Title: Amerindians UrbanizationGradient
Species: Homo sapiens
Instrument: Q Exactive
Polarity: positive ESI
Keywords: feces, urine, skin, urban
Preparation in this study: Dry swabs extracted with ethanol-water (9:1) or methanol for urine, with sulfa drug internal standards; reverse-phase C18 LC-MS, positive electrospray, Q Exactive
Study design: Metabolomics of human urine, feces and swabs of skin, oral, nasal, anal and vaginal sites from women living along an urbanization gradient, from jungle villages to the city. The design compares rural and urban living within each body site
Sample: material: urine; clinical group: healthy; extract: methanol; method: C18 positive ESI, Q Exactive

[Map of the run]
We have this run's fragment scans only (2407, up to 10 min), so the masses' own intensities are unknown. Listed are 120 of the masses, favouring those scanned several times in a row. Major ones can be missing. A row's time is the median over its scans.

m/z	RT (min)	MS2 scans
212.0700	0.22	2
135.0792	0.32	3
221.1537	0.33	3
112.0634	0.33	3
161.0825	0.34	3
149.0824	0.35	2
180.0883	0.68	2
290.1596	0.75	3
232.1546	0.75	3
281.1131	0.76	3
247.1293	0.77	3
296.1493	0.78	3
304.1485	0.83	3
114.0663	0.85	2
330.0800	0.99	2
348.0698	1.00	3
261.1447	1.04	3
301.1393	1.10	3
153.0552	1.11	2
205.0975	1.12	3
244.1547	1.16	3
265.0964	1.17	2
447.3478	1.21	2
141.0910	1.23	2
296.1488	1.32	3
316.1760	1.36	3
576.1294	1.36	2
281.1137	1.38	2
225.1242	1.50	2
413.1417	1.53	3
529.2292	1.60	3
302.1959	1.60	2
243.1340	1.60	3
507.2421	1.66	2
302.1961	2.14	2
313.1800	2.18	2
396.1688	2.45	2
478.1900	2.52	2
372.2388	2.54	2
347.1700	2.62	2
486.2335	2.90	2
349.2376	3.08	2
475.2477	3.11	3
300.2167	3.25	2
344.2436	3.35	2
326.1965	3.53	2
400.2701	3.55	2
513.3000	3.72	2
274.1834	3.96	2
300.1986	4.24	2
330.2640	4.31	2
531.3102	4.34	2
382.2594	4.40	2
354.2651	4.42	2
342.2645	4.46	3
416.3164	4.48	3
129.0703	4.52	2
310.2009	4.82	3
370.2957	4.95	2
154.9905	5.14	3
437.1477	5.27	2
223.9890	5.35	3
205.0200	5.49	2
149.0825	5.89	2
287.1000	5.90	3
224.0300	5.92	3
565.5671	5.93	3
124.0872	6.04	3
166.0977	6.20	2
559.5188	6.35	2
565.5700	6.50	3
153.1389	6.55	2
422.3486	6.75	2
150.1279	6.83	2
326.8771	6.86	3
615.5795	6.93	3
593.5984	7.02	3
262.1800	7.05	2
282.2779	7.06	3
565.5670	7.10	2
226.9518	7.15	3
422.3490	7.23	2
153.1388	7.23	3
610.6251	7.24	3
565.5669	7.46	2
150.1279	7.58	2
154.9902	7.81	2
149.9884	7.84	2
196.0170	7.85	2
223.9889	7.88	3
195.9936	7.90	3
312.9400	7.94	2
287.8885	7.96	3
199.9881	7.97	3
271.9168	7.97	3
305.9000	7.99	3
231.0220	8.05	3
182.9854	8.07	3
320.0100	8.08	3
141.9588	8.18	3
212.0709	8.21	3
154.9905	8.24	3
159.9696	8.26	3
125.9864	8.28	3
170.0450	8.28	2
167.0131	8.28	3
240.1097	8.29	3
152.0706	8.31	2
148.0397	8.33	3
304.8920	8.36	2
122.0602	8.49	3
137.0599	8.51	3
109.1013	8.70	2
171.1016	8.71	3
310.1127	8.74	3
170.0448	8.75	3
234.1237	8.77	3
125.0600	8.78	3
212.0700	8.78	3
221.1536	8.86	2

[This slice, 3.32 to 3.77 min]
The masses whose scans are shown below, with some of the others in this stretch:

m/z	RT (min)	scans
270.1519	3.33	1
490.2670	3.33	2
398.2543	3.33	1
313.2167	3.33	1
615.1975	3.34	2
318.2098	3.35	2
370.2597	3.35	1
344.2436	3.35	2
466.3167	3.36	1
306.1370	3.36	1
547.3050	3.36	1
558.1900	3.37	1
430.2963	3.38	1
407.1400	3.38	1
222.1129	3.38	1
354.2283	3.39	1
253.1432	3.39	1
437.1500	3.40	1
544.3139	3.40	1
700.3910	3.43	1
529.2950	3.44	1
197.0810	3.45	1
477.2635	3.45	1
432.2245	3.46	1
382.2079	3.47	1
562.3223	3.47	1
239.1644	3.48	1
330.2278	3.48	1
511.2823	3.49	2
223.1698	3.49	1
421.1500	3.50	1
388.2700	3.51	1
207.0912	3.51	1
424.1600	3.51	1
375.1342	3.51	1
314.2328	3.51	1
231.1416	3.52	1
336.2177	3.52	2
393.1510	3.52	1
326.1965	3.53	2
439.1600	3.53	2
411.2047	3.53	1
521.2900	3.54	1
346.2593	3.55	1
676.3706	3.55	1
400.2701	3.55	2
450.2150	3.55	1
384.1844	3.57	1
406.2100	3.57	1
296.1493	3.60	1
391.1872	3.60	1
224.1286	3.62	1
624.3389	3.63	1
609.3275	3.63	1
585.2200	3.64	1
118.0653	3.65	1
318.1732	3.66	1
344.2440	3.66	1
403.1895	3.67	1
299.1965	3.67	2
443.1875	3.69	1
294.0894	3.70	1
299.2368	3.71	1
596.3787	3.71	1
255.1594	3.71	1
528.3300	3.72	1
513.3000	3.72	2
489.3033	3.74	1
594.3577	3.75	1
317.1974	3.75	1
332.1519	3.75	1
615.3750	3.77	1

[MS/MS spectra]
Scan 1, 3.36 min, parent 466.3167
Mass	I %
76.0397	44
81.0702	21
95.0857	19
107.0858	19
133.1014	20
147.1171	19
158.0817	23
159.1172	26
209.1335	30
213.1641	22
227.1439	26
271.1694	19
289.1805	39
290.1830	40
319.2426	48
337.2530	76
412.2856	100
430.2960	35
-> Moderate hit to glycocholic acid, CC(CCC(O)=NCC(=O)O)C1CCC2C3C(O)CC4CC(O)CCC4(C)C3CC(O)C12C; C26H43NO6 as [M+H]+. The formula is firmer than the structure.
Peak formulas, by exact mass:
  76.0397: C2H6NO2+
  81.0702: C6H9+
  95.0857: C7H11+
  107.0858: C8H11+
  133.1014: C10H13+
  147.1171: C11H15+
  158.0817: C7H12NO3+
  159.1172: C12H15+
  209.1335: C16H17+
  213.1641: C16H21+
  227.1439: C16H19O+
  319.2426: C24H31+
  337.2530: C24H33O+
  412.2856: C26H38NO3+
  430.2960: C26H40NO4+

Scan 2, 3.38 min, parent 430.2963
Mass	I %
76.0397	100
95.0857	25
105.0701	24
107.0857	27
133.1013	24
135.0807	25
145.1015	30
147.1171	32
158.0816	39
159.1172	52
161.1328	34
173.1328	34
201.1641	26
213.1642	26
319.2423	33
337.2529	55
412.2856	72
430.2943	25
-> Comes out with scan 1, and together they fit one molecule, C26H43NO6, as [M+H]+ there and [M+H-2H2O]+ here. That would make the ion C26H40NO4+.
Peak formulas, by exact mass:
  76.0397: C2H6NO2+
  95.0857: C7H11+
  105.0701: C8H9+
  107.0857: C8H11+
  133.1013: C10H13+
  135.0807: C9H11O+
  145.1015: C11H13+
  147.1171: C11H15+
  158.0816: C7H12NO3+
  159.1172: C12H15+
  161.1328: C12H17+
  173.1328: C13H17+
  201.1641: C15H21+
  213.1642: C16H21+
  319.2423: C24H31+
  337.2529: C24H33O+
  412.2856: C26H38NO3+
  430.2943: precursor

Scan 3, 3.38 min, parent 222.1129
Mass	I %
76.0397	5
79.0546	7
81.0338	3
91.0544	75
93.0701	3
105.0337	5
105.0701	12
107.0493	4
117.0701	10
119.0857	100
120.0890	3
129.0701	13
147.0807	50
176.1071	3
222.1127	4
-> Ion formula C12H16NO3+; adduct and structure open. (p = 1.00).
Peak formulas, by exact mass:
  76.0397: C2H6NO2+
  79.0546: C6H7+
  91.0544: C7H7+
  105.0337: C7H5O+
  105.0701: C8H9+
  107.0493: C7H7O+
  117.0701: C9H9+
  119.0857: C9H11+
  129.0701: C10H9+
  147.0807: C10H11O+
  222.1127: precursor

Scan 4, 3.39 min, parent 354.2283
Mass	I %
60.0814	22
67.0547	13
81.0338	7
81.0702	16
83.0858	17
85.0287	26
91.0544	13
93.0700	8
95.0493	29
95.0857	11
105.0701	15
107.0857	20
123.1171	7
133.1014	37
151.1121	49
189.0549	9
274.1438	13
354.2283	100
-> Lipid: CAR 12:3;O (C19H31NO5, [M+H]+).
Peak formulas, by exact mass:
  60.0814: C3H10N+
  67.0547: C5H7+
  81.0338: C5H5O+
  81.0702: C6H9+
  83.0858: C6H11+
  85.0287: C4H5O2+
  91.0544: C7H7+
  93.0700: C7H9+
  95.0493: C6H7O+
  95.0857: C7H11+
  105.0701: C8H9+
  107.0857: C8H11+
  123.1171: C9H15+
  133.1014: C10H13+
  151.1121: C10H15O+
  189.0549: C11H9O3+
  274.1438: C16H20NO3+
  354.2283: precursor

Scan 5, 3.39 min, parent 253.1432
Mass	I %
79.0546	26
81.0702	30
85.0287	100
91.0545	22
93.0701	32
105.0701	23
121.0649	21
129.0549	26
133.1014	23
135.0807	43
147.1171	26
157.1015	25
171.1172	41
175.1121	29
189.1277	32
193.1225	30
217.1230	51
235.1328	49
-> Ion formula C14H21O4+; adduct and structure open. Possibly formed in the source. (p = 1.00).
Peak formulas, by exact mass:
  79.0546: C6H7+
  81.0702: C6H9+
  85.0287: C4H5O2+
  91.0545: C7H7+
  93.0701: C7H9+
  105.0701: C8H9+
  121.0649: C8H9O+
  129.0549: C6H9O3+
  133.1014: C10H13+
  135.0807: C9H11O+
  147.1171: C11H15+
  157.1015: C12H13+
  171.1172: C13H15+
  175.1121: C12H15O+
  189.1277: C13H17O+
  193.1225: C12H17O2+
  217.1230: C14H17O2+
  235.1328: C14H19O3+

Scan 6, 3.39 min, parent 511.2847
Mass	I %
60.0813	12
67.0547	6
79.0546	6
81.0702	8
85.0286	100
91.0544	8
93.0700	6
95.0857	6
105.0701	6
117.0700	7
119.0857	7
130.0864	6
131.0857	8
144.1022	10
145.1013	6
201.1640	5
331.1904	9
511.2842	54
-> Small ions: 145.1013 C11H13+, 144.1022 C7H14NO2+, 131.0857 C10H11+, 130.0864 C6H12NO2+, 119.0857 C9H11+, 117.0700 C9H9+, 105.0701 C8H9+, 95.0857 C7H11+, 93.0700 C7H9+, 91.0544 C7H7+, 85.0286 C4H5O2+, 81.0702 C6H9+, 79.0546 C6H7+, 67.0547 C5H7+, 60.0813 C3H10N+. Ranked ion formulas (unconfirmed): C26H43N2O6S+ 0.39.

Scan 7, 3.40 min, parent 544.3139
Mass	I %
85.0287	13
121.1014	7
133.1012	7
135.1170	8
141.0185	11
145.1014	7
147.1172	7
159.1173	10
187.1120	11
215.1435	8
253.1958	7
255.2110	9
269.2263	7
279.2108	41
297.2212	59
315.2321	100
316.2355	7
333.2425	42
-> Likely formula C27H42O10 ([M+NH4]+, ion C27H46NO10+). (p = 0.94).
Peak formulas, by exact mass:
  85.0287: C4H5O2+
  121.1014: C9H13+
  133.1012: C10H13+
  135.1170: C10H15+
  141.0185: C6H5O4+
  145.1014: C11H13+
  147.1172: C11H15+
  159.1173: C12H15+
  187.1120: C13H15O+
  215.1435: C15H19O+
  253.1958: C19H25+
  255.2110: C19H27+
  269.2263: C20H29+
  279.2108: C21H27+
  297.2212: C21H29O+
  315.2321: C21H31O2+
  333.2425: C21H33O3+

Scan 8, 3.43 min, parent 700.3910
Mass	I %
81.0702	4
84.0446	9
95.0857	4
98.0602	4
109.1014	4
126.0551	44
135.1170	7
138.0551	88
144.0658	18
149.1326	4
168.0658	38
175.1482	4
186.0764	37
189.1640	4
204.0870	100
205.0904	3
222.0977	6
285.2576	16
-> Ion formula C35H58NO13+; adduct and structure open. (p = 0.92).
Peak formulas, by exact mass:
  81.0702: C6H9+
  84.0446: C4H6NO+
  95.0857: C7H11+
  126.0551: C6H8NO2+
  135.1170: C10H15+
  138.0551: C7H8NO2+
  144.0658: C6H10NO3+
  149.1326: C11H17+
  168.0658: C8H10NO3+
  186.0764: C8H12NO4+
  204.0870: C8H14NO5+
  222.0977: C8H16NO6+
  285.2576: C21H33+

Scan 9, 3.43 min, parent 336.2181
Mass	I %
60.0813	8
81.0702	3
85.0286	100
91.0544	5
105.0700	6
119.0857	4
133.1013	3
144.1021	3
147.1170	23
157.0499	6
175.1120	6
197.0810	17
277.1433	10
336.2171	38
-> Best ion formula, uncertain: C19H30NO4+. (p = 0.80).
Peak formulas, by exact mass:
  60.0813: C3H10N+
  85.0286: C4H5O2+
  91.0544: C7H7+
  105.0700: C8H9+
  119.0857: C9H11+
  147.1170: C11H15+
  157.0499: C7H9O4+
  175.1120: C12H15O+
  197.0810: C10H13O4+
  277.1433: C16H21O4+
  336.2171: precursor

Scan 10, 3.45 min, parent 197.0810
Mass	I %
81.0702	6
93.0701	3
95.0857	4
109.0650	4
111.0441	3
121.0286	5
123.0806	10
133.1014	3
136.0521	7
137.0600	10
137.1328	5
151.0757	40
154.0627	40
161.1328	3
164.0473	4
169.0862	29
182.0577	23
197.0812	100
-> Ion formula C10H13O4+; adduct and structure open. (p = 1.00).
Peak formulas, by exact mass:
  81.0702: C6H9+
  93.0701: C7H9+
  95.0857: C7H11+
  109.0650: C7H9O+
  111.0441: C6H7O2+
  121.0286: C7H5O2+
  123.0806: C8H11O+
  136.0521: C8H8O2+•
  137.0600: C8H9O2+
  151.0757: C9H11O2+
  154.0627: C8H10O3+•
  169.0862: C9H13O3+
  182.0577: C9H10O4+•
  197.0812: precursor

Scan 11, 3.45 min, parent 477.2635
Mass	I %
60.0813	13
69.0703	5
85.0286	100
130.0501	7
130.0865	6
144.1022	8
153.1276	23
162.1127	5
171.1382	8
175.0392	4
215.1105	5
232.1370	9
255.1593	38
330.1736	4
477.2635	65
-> Likely formula C22H40N2O7S ([M+H]+, ion C22H41N2O7S+). (p = 0.84).
Peak formulas, by exact mass:
  60.0813: C3H10N+
  69.0703: C5H9+
  85.0286: C4H5O2+
  130.0501: C5H8NO3+
  130.0865: C6H12NO2+
  144.1022: C7H14NO2+
  153.1276: C10H17O+
  162.1127: C7H16NO3+
  171.1382: C10H19O2+
  215.1105: C11H19O2S+
  232.1370: C11H22NO2S+
  255.1593: C14H23O4+
  477.2635: precursor
Possible structures for C22H40N2O7S [M+H]+ (probability):
  CCCCCCCC(CC(=O)OC(CC(=O)[O-])C[N+](C)(C)C)SCC(NC(C)=O)C(=O)O (in silico): 13%
  not listed: 87%

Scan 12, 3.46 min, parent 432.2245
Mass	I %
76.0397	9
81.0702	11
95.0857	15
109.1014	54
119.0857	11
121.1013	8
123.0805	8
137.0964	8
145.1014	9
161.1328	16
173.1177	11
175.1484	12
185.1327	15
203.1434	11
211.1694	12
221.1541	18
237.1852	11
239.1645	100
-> Ion formula C20H34NO9+; adduct and structure open. (p = 0.98).
Peak formulas, by exact mass:
  81.0702: C6H9+
  95.0857: C7H11+
  109.1014: C8H13+
  119.0857: C9H11+
  121.1013: C9H13+
  123.0805: C8H11O+
  137.0964: C9H13O+
  145.1014: C11H13+
  161.1328: C12H17+
  173.1177: C9H17O3+
  175.1484: C13H19+
  185.1327: C14H17+
  203.1434: C14H19O+
  211.1694: C13H23O2+
  221.1541: C14H21O2+
  237.1852: C15H25O2+
  239.1645: C14H23O3+

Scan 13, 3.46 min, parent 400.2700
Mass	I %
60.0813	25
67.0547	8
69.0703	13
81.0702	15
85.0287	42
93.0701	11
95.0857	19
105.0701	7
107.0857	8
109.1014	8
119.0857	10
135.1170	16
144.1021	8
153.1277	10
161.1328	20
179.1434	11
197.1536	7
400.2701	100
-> Fragments are those of a acylcarnitine. Mass fits CAR 14:2;O2, C21H37NO6, as [M+H]+.
Peak formulas, by exact mass:
  60.0813: C3H10N+
  67.0547: C5H7+
  69.0703: C5H9+
  81.0702: C6H9+
  85.0287: C4H5O2+
  93.0701: C7H9+
  95.0857: C7H11+
  105.0701: C8H9+
  107.0857: C8H11+
  109.1014: C8H13+
  119.0857: C9H11+
  135.1170: C10H15+
  144.1021: C7H14NO2+
  153.1277: C10H17O+
  161.1328: C12H17+
  179.1434: C12H19O+
  197.1536: C12H21O2+
  400.2701: precursor

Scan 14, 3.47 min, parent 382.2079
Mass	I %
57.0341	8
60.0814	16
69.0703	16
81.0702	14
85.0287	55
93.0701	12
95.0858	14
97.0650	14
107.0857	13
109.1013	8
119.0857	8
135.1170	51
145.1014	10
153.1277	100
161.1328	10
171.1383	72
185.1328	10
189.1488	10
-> Likely formula C16H28O9 ([M+NH4]+, ion C16H32NO9+). (p = 0.98).
Peak formulas, by exact mass:
  57.0341: C3H5O+
  69.0703: C5H9+
  81.0702: C6H9+
  85.0287: C4H5O2+
  93.0701: C7H9+
  95.0858: C7H11+
  97.0650: C6H9O+
  107.0857: C8H11+
  109.1013: C8H13+
  119.0857: C9H11+
  135.1170: C10H15+
  145.1014: C11H13+
  153.1277: C10H17O+
  161.1328: C12H17+
  171.1383: C10H19O2+
  185.1328: C14H17+
  189.1488: C10H21O3+

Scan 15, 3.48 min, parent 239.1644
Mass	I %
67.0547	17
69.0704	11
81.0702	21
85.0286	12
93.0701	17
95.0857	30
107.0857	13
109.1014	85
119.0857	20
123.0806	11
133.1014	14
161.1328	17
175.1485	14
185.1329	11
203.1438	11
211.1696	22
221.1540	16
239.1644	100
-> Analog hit: 5-hydroxyculmorin | CC1(C)C(O)CCC2(C)C3C(O)CC2(C)C(O)C31 | [M+H-H2O]+ | delta +1.9793 | +O -CH2. Ion formula C14H23O3+. The formula is firmer than the structure.
Peak formulas, by exact mass:
  67.0547: C5H7+
  69.0704: C5H9+
  81.0702: C6H9+
  93.0701: C7H9+
  95.0857: C7H11+
  107.0857: C8H11+
  109.1014: C8H13+
  119.0857: C9H11+
  123.0806: C8H11O+
  133.1014: C10H13+
  161.1328: C12H17+
  175.1485: C13H19+
  203.1438: C14H19O+
  221.1540: C14H21O2+
  239.1644: precursor

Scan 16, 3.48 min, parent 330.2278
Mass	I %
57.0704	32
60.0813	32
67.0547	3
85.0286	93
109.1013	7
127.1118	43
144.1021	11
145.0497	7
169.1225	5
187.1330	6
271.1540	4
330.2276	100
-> Lipid: CAR 10:1;O (C17H31NO5, [M+H]+). The places of the oxygens and of any double bond are not determined.
Peak formulas, by exact mass:
  57.0704: C4H9+
  60.0813: C3H10N+
  85.0286: C4H5O2+
  109.1013: C8H13+
  127.1118: C8H15O+
  144.1021: C7H14NO2+
  145.0497: C6H9O4+
  169.1225: C10H17O2+
  187.1330: C10H19O3+
  271.1540: C14H23O5+
  330.2276: precursor

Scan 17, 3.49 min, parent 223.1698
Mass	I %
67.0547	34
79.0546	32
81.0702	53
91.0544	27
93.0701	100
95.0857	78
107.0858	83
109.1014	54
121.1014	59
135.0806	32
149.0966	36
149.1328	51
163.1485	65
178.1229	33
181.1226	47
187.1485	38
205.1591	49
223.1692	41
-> Ion formula C14H23O2+; adduct and structure open. (p = 1.00).
Peak formulas, by exact mass:
  67.0547: C5H7+
  79.0546: C6H7+
  81.0702: C6H9+
  91.0544: C7H7+
  93.0701: C7H9+
  95.0857: C7H11+
  107.0858: C8H11+
  109.1014: C8H13+
  121.1014: C9H13+
  135.0806: C9H11O+
  149.0966: C10H13O+
  149.1328: C11H17+
  163.1485: C12H19+
  181.1226: C11H17O2+
  187.1485: C14H19+
  205.1591: C14H21O+
  223.1692: precursor

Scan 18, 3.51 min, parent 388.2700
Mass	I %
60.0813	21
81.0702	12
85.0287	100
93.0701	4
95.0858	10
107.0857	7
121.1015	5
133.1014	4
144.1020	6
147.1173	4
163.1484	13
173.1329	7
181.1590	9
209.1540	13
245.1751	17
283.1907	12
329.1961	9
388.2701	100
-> Lipid: CAR 13:1;O2 (C20H37NO6, [M+H]+).
Peak formulas, by exact mass:
  60.0813: C3H10N+
  81.0702: C6H9+
  85.0287: C4H5O2+
  95.0858: C7H11+
  107.0857: C8H11+
  121.1015: C9H13+
  133.1014: C10H13+
  144.1020: C7H14NO2+
  163.1484: C12H19+
  173.1329: C13H17+
  181.1590: C12H21O+
  209.1540: C13H21O2+
  245.1751: C13H25O4+
  283.1907: C16H27O4+
  329.1961: C17H29O6+
  388.2701: precursor

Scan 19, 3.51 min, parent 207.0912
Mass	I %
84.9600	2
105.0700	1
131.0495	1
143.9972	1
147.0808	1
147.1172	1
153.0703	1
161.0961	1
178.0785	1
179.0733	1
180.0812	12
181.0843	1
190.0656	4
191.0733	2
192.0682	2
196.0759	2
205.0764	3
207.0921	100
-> Likely formula C14H10N2 ([M+H]+, ion C14H11N2+). (p = 0.84).
Peak formulas, by exact mass:
  153.0703: C12H9+
  180.0812: C13H10N+
  190.0656: C14H8N+
  191.0733: C14H9N+•
  192.0682: C13H8N2+•
  207.0921: precursor
Possible structures for C14H10N2 [M+H]+ (probability):
  Phenanthrene-9,10-diimine, N=C1C(=N)c2ccccc2-c2ccccc21: 24%
  C1=CNC2=C(N1)c1cccc3cccc2c13: 9%
  not listed: 67%

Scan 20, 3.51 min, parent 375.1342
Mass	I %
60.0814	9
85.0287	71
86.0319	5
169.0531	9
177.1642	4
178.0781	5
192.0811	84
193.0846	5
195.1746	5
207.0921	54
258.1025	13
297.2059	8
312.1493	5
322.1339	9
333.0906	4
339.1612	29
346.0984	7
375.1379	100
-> Small ions: 85.0287 C4H5O2+, 60.0814 C3H10N+.

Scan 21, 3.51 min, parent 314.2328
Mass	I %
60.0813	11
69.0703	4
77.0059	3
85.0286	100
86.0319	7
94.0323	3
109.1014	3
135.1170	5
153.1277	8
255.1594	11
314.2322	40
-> Level 3: CAR 10:1 | C17H31NO4 | [M+H]+.
Peak formulas, by exact mass:
  60.0813: C3H10N+
  85.0286: C4H5O2+
  135.1170: C10H15+
  153.1277: C10H17O+
  255.1594: C14H23O4+
  314.2322: precursor

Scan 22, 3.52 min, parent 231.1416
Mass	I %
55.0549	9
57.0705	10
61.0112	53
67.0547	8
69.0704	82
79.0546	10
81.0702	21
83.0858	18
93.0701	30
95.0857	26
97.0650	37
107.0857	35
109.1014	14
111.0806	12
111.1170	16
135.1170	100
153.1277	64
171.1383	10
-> Ion formula C12H23O2S+; adduct and structure open. (p = 0.99).
Peak formulas, by exact mass:
  55.0549: C4H7+
  57.0705: C4H9+
  61.0112: C2H5S+
  67.0547: C5H7+
  69.0704: C5H9+
  79.0546: C6H7+
  81.0702: C6H9+
  83.0858: C6H11+
  93.0701: C7H9+
  95.0857: C7H11+
  97.0650: C6H9O+
  107.0857: C8H11+
  109.1014: C8H13+
  111.0806: C7H11O+
  111.1170: C8H15+
  135.1170: C10H15+
  153.1277: C10H17O+
  171.1383: C10H19O2+

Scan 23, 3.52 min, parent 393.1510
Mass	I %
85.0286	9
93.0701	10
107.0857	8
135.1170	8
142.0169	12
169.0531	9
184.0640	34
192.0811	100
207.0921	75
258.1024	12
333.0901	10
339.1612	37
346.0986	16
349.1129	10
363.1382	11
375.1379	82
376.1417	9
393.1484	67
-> Ranked ion formulas (unconfirmed): C20H23FKN4O+ 0.79; C19H23ClFN4O2+ 0.21. If right, neutral C20H23FN4O, [M+K]+. Under C20H23FKN4O+: peaks explained: 375.1379 C20H21FKN4+, 363.1382 C19H21FKN4+, 349.1129 C19H19FKN2O+, 339.1612 C19H20FN4O+, 333.0901 C17H15FKN4+, 258.1024 C17H12N3+, 192.0811 C14H10N+, 169.0531 C6H6FN4O+, 135.1170 C10H15+, 107.0857 C8H11+, 93.0701 C7H9+.

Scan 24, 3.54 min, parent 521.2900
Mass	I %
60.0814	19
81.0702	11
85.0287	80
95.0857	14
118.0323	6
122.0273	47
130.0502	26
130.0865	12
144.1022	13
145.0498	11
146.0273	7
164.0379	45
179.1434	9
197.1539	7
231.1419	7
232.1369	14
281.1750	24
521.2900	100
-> Small ions: 144.1022 C7H14NO2+, 130.0865 C6H12NO2+, 130.0502 C5H8NO3+, 95.0857 C7H11+, 85.0287 C4H5O2+, 81.0702 C6H9+, 60.0814 C3H10N+. Ranked ion formulas (unconfirmed): C24H45N2O8S+ 0.14.

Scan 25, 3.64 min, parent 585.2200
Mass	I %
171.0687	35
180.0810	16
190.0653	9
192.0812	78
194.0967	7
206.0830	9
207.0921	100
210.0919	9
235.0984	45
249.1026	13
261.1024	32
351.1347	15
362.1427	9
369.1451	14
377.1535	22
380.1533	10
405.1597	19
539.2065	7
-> Ranked ion formulas (unconfirmed): C28H33N4O10+ 0.08.

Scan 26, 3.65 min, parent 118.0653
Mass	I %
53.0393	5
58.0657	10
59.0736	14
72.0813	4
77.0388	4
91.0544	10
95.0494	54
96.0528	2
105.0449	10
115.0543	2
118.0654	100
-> Ion formula C8H8N+; adduct and structure open.

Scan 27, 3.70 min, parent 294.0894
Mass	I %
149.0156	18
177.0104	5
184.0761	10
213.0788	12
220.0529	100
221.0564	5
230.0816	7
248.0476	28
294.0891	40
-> Likely formula C15H16ClNO3 ([M+H]+, ion C15H17ClNO3+). (p = 0.85).
Peak formulas, by exact mass:
  149.0156: C9H6Cl+
  177.0104: C10H6ClO+
  184.0761: C12H10NO+
  213.0788: C13H11NO2+•
  220.0529: C12H11ClNO+
  230.0816: C13H12NO3+
  248.0476: C13H11ClNO2+
  294.0891: precursor

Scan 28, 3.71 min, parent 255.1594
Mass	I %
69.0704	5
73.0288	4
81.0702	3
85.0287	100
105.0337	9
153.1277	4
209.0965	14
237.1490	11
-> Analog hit: 3-hydroxy-C10-homoserine lactone | CCCCCCCC(O)CC(=O)NC1CCOC1=O | [M+H]+ | delta -17.0265 | -H3N. Ion formula C14H23O4+. Treat the relationship as a lead only.
Peak formulas, by exact mass:
  69.0704: C5H9+
  81.0702: C6H9+
  85.0287: C4H5O2+
  153.1277: C10H17O+
  237.1490: C14H21O3+

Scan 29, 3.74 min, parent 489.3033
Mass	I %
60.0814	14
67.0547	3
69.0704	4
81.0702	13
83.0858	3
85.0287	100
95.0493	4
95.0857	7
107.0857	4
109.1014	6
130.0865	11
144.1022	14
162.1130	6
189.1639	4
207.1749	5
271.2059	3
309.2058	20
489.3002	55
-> Small ions: 162.1130 C7H16NO3+, 144.1022 C7H14NO2+, 130.0865 C6H12NO2+, 109.1014 C8H13+, 95.0857 C7H11+, 85.0287 C4H5O2+, 81.0702 C6H9+, 60.0814 C3H10N+.

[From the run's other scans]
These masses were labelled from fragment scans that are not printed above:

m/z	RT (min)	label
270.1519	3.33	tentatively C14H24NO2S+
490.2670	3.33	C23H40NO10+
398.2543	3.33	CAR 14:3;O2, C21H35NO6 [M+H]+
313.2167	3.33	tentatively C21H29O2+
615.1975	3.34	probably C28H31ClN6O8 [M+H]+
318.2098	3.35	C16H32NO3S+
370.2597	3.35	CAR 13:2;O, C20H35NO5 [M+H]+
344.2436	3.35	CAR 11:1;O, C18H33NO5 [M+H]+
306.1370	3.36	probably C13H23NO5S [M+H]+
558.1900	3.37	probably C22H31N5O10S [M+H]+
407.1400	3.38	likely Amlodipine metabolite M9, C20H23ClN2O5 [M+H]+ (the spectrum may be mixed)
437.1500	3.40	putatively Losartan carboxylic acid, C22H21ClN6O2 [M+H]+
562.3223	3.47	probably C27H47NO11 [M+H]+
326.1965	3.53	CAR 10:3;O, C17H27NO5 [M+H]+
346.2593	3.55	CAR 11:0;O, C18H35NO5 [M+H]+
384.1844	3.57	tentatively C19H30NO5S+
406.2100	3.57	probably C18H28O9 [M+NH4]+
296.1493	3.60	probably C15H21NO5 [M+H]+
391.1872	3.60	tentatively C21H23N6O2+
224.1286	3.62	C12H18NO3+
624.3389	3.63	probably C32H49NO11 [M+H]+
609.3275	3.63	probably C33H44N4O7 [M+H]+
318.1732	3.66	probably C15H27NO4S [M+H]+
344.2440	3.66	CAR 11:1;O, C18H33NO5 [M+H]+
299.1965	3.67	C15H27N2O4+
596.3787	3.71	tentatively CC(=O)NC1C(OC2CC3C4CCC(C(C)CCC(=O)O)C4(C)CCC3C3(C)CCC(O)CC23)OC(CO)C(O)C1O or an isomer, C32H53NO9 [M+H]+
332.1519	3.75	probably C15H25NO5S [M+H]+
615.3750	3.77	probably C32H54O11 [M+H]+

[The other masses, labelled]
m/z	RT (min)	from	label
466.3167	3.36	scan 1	tentatively glycocholic acid or an isomer, C26H43NO6 [M+H]+
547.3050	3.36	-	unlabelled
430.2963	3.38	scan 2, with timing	probably [M+H-2H2O]+ of the molecule that gives 466.3167 (tentatively glycocholic acid or an isomer)
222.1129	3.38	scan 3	C12H16NO3+
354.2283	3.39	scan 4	CAR 12:3;O, C19H31NO5 [M+H]+
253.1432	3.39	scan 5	C14H21O4+
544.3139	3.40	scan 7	probably C27H42O10 [M+NH4]+
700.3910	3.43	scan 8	C35H58NO13+
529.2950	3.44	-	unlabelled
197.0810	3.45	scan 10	C10H13O4+
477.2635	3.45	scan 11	probably C22H40N2O7S [M+H]+
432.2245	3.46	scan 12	C20H34NO9+
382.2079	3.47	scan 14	probably C16H28O9 [M+NH4]+
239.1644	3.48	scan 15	C14H23O3+
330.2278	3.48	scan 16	CAR 10:1;O, C17H31NO5 [M+H]+
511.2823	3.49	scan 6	unlabelled
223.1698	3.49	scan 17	C14H23O2+
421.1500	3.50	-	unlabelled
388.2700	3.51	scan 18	CAR 13:1;O2, C20H37NO6 [M+H]+
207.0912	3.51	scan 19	probably C14H10N2 [M+H]+
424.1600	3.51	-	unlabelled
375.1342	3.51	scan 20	unlabelled
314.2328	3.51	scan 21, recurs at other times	CAR 10:1, C17H31NO4 [M+H]+ (perhaps background, or a peak's tail)
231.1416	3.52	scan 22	C12H23O2S+
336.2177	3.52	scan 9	tentatively C19H30NO4+
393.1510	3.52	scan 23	unlabelled
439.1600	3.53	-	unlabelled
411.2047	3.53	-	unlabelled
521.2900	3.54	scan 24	unlabelled
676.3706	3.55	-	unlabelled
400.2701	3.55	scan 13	CAR 14:2;O2, C21H37NO6 [M+H]+
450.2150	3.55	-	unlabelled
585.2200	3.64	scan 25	unlabelled
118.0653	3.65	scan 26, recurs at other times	probably C8H8N+ (perhaps background, or a peak's tail)
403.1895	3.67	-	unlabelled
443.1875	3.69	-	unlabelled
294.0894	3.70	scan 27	probably C15H16ClNO3 [M+H]+
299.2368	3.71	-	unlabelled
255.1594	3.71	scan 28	C14H23O4+
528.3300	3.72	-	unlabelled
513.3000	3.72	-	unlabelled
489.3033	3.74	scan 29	unlabelled
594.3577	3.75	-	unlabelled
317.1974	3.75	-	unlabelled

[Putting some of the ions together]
- At 3.36 min, 2 masses probably come from one molecule, tentatively glycocholic acid or an isomer (C26H43NO6): 466.3167 [M+H]+ and 430.2963 [M+H-2H2O]+.